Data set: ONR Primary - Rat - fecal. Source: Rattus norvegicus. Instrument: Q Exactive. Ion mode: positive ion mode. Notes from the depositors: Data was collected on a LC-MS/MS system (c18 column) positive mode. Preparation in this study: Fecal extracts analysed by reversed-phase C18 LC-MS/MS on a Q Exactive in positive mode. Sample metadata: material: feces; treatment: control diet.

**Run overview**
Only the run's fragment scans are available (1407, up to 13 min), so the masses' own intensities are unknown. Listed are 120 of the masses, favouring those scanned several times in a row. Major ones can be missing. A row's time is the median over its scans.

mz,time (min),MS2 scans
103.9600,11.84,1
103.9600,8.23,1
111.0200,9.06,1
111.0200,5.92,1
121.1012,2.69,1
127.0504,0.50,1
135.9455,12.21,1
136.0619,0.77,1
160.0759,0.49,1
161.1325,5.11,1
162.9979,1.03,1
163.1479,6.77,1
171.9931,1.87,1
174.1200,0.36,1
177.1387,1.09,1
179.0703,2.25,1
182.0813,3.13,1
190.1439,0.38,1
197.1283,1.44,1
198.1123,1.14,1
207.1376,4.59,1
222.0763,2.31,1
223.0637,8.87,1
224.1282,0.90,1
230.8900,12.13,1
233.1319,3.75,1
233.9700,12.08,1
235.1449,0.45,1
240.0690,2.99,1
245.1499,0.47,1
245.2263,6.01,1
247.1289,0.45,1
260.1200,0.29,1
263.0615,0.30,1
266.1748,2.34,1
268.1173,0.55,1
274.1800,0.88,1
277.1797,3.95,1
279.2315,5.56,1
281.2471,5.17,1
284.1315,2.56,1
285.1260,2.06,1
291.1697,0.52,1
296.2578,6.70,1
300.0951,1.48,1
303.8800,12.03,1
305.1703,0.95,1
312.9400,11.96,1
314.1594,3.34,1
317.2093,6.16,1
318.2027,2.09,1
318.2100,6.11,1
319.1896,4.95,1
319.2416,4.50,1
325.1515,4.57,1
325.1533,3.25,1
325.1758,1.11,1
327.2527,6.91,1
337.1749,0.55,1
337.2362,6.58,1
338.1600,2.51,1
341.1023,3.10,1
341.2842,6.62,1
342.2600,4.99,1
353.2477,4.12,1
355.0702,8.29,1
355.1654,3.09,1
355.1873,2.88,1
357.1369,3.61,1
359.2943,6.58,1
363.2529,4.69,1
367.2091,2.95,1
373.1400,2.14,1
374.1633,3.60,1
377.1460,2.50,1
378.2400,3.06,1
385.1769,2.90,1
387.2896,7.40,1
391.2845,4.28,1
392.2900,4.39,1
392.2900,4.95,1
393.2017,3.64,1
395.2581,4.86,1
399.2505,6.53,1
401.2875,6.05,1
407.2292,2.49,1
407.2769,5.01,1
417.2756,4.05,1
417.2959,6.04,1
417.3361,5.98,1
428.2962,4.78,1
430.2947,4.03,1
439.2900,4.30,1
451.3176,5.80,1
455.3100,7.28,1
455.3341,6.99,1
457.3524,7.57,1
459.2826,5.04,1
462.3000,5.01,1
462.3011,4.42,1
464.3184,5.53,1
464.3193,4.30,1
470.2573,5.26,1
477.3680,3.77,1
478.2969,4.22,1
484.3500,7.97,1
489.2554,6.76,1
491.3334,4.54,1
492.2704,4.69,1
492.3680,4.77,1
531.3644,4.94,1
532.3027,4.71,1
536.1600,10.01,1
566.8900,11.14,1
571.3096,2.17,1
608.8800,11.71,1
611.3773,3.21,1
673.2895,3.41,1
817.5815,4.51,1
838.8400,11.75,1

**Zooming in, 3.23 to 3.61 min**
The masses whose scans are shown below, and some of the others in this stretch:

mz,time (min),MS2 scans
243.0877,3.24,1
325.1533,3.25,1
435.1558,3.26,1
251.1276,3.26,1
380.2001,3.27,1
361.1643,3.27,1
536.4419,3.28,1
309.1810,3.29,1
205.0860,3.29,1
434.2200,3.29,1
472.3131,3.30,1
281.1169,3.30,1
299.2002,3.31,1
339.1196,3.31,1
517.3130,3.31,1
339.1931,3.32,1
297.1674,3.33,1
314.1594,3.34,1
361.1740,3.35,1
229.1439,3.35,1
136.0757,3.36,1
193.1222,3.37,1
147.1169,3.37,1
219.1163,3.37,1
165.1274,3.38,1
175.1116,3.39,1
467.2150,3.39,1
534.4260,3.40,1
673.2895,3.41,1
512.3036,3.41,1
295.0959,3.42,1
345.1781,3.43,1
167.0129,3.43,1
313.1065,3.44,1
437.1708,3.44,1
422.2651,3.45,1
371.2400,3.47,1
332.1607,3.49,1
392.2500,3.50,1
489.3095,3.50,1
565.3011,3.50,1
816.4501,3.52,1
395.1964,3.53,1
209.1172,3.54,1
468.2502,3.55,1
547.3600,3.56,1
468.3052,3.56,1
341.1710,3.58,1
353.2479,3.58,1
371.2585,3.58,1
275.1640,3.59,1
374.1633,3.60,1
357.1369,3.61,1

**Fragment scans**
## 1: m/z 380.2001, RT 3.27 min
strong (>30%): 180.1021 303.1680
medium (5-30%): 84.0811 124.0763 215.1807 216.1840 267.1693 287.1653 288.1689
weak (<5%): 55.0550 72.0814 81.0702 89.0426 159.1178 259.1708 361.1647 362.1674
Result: Small ions: 124.0763 C7H10NO+, 84.0811 C5H10N+.

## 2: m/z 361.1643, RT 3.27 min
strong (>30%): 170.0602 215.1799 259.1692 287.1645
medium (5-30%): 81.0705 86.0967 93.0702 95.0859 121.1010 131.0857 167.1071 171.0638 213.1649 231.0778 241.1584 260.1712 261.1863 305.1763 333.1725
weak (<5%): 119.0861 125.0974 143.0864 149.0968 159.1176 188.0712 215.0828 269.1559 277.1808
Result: Precursor loses C2H2O3 to 287.1645. C20H25O6+; most likely C20H24O6 as [M+H]+. No structure assigned. This scan alone may not settle the call. Confidence 0.72.

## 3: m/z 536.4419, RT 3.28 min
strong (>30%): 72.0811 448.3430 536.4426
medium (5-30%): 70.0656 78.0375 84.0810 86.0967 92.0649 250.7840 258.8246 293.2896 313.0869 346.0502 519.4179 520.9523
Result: C31H58N3O4+; most likely C31H57N3O4 as [M+H]+. No structure assigned. Confidence 0.93.
Candidates for C31H57N3O4 [M+H]+, with the chance of each: CC(CCC(=O)NCCCNCCCCN)C1CCC2C3C(O)C(O)C4CC(O)CCC4(C)C3CCC12C (in silico) 16%; Spermidine-CA, CC(CCC(=O)NCCCNCCCCN)C1CCC2C3C(O)CC4CC(O)CCC4(C)C3CC(O)C12C (in silico) 3%; none of these 81%

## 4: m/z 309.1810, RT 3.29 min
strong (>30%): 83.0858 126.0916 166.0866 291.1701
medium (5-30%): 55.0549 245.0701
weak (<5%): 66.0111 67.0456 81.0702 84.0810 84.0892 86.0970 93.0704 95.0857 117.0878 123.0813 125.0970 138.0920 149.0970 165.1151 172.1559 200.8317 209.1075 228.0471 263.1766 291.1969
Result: Precursor loses H2O to 291.1701. The ion is C19H26NaO2+. This ion alone may not settle the call. Some main peaks are unassigned, so the spectrum may be mixed.

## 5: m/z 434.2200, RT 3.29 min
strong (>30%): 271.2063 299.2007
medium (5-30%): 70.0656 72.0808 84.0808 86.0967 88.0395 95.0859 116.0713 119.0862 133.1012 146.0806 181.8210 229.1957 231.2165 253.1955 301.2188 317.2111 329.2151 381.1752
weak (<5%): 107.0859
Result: Small ions: 88.0395 C3H6NO2+, 86.0967 C5H12N+, 84.0808 C5H10N+, 70.0656 C4H8N+. Often a marker: 70.0656 (proline immonium); isomers are possible. Tentative formulas, best first: C24H33KN3O2+, score 0.75. If right, neutral C24H33N3O2, [M+K]+.

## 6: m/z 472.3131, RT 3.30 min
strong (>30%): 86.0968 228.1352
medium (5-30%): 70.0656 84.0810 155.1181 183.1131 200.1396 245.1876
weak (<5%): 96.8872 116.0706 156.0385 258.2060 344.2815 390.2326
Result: C22H42N5O6+; most likely C22H41N5O6 as [M+H]+. No structure assigned. Confidence 0.97.

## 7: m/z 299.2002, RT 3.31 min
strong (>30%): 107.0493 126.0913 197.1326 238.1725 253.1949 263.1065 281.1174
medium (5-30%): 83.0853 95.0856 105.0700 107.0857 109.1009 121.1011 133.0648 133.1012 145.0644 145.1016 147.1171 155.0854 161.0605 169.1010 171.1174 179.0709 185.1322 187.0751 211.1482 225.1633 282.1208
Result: Precursor loses CH2O2 to 253.1949. Small ions: 147.1171 C11H15+, 145.1016 C11H13+, 133.1012 C10H13+, 121.1011 C9H13+, 107.0857 C8H11+.

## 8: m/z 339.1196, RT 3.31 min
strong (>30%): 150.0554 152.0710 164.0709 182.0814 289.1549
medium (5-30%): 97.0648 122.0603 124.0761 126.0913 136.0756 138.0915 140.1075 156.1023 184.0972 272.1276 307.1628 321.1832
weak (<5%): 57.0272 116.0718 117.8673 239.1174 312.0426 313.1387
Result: Small ions: 140.1075 C8H14NO+, 124.0761 C7H10NO+.

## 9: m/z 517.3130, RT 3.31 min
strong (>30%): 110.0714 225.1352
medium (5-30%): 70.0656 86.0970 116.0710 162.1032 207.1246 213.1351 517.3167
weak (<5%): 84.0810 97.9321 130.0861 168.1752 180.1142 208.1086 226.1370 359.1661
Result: Small ions: 116.0710 C5H10NO2+, 86.0970 C5H12N+, 70.0656 C4H8N+. Often a marker: 70.0656 (proline immonium); isomers are possible.

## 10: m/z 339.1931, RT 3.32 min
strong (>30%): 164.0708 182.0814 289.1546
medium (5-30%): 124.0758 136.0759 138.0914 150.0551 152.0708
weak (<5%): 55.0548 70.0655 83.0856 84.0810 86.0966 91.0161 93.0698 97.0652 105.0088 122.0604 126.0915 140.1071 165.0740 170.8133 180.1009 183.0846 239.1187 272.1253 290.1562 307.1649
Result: The ion is C20H28NaO3+. This ion alone may not settle the call. Some main peaks are unassigned, so the spectrum may be mixed.

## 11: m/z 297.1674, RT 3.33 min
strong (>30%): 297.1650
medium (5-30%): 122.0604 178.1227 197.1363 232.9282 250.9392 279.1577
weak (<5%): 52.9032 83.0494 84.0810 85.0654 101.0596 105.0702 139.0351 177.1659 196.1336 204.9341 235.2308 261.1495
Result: Precursor loses H2O to 279.1577. Small ions: 122.0604 C7H8NO+, 105.0702 C8H9+, 85.0654 C5H9O+, 84.0810 C5H10N+, 83.0494 C5H7O+. Often a marker: 84.0810 (lysine or pipecolate immonium); isomers are possible.

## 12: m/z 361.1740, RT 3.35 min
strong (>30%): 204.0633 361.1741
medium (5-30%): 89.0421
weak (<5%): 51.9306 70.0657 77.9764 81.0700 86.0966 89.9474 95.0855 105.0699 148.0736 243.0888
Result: Tentative composition C17H26N2NaO5+. This scan alone may not settle the call. Confidence 0.72.

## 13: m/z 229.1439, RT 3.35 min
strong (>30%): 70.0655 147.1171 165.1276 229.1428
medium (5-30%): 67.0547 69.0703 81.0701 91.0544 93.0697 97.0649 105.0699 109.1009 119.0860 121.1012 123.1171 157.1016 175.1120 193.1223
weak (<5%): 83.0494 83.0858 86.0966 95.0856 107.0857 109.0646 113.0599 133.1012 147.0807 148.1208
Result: Precursor loses 3 H2O to 175.1120, CH2O2 + H2O to 165.1276. Small ions: 123.1171 C9H15+, 121.1012 C9H13+, 81.0701 C6H9+, 70.0655 C4H8N+, 67.0547 C5H7+. Often a marker: 70.0655 (proline immonium); isomers are possible.

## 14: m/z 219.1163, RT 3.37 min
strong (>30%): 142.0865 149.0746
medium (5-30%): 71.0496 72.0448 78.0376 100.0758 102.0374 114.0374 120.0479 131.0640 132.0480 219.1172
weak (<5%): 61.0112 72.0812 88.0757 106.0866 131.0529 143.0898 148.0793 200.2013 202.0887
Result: C9H19N2O2S+; most likely C9H18N2O2S as [M+H]+. No structure assigned. Confidence 0.98.
Candidates for C9H18N2O2S [M+H]+, with the chance of each: CC(C)C(=O)NCCC(=O)NCCS (in silico) 16%; N-[3-oxo-3-(2-sulfanylethylamino)propyl]butanamide, CCCC(=O)NCCC(=O)NCCS 8%; none of these 76%

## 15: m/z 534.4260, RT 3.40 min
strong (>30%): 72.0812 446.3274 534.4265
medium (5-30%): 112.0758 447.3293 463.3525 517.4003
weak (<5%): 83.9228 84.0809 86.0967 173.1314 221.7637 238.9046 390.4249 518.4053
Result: The ion is C31H56N3O4+. Confidence 1.00.

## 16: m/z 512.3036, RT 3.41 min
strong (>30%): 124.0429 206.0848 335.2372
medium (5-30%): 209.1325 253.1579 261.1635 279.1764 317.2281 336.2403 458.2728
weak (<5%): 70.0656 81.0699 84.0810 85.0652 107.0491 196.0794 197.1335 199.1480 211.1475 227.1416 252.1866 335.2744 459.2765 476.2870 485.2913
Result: C27H46NO6S+; most likely C27H45NO6S as [M+H]+. No structure assigned. Confidence 0.86.
Candidates for C27H45NO6S [M+H]+, with the chance of each: CC(CCC(=O)NCCS(C)(=O)=O)C1CCC2C3C(=O)CC4CC(O)CCC4(C)C3CC(O)C12C (in silico) 18%; none of these 82%

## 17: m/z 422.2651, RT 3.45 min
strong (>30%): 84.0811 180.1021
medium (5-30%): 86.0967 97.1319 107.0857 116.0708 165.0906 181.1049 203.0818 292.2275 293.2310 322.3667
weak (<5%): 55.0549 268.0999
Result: Small ions: 116.0708 C5H10NO2+, 107.0857 C8H11+, 86.0967 C5H12N+, 84.0811 C5H10N+. Often a marker: 84.0811 (lysine or pipecolate immonium); isomers are possible. Tentative formulas, best first: C22H36N3O5+, score 0.36.

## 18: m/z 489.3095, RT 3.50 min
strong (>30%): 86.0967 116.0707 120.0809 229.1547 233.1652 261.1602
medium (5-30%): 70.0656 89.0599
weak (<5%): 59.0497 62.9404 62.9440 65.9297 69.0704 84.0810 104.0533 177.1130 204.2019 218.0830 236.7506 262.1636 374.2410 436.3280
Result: The ion is C26H41N4O5+. Confidence 1.00. Likely class: Polypeptides.

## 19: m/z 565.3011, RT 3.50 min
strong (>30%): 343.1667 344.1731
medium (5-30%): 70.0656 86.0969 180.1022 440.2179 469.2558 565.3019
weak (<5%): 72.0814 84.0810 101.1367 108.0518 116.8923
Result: Small ions: 86.0969 C5H12N+, 70.0656 C4H8N+. Often a marker: 86.0969 (leucine or isoleucine immonium); isomers are possible.

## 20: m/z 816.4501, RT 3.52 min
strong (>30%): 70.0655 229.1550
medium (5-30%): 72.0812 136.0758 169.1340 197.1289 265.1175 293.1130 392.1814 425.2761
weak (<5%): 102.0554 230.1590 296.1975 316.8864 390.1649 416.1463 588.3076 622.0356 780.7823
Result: The ion is C40H62N7O11+. Confidence 0.91. Likely class: Carboxylic acids and derivatives.

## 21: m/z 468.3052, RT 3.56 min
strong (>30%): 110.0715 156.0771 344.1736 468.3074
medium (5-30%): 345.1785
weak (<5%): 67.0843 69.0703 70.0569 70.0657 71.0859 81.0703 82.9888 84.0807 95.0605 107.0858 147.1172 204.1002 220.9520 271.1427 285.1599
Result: C24H42N3O6+; most likely C24H41N3O6 as [M+H]+. No structure assigned. Confidence 0.93.

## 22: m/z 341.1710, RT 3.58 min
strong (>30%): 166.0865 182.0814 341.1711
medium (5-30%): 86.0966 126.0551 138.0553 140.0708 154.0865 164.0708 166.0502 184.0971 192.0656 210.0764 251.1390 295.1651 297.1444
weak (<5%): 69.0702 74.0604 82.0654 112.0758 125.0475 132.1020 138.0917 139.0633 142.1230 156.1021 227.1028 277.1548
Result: The ion is C16H25N2O6+. Confidence 0.99. Likely class: Carboxylic acids and derivatives.

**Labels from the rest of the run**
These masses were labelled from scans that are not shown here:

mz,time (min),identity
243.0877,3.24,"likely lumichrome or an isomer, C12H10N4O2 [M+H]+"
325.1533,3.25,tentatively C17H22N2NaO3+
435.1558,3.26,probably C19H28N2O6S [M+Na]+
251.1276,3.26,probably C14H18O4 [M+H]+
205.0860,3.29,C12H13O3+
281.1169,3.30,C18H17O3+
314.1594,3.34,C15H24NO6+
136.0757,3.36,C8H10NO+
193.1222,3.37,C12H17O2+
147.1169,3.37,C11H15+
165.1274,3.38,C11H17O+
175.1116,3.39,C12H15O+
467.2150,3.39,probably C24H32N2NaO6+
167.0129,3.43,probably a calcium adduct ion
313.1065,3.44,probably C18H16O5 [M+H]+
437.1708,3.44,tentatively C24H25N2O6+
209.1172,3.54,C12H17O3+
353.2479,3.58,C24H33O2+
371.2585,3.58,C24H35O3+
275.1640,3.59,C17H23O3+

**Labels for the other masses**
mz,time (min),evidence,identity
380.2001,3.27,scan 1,no label
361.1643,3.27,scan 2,probably C20H24O6 [M+H]+
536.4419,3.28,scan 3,probably C31H57N3O4 [M+H]+
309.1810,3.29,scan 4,probably C19H26NaO2+ (the spectrum may be mixed)
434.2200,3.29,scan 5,no label
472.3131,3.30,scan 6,probably C22H41N5O6 [M+H]+
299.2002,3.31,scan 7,no label
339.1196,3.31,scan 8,no label
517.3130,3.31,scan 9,no label
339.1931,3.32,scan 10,probably C20H28NaO3+ (the spectrum may be mixed)
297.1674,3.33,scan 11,no label
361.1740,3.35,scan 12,tentatively C17H26N2NaO5+
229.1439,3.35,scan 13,no label
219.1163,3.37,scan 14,probably C9H18N2O2S [M+H]+
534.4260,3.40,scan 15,C31H56N3O4+
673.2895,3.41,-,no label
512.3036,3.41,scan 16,probably C27H45NO6S [M+H]+
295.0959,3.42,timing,probably [M+H-H2O]+ of the molecule that gives 313.1065 (C18H16O5)
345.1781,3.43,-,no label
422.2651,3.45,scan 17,no label
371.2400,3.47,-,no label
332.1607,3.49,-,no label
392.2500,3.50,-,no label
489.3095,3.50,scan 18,C26H41N4O5+
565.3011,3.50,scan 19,no label
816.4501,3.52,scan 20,C40H62N7O11+
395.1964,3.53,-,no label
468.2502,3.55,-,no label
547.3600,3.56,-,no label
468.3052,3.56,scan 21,probably C24H41N3O6 [M+H]+
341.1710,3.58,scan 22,C16H25N2O6+
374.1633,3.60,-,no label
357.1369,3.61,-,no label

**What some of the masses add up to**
- At 3.44 min, 2 masses probably come from one molecule, C18H16O5: 313.1065 [M+H]+ and 295.0959 [M+H-H2O]+.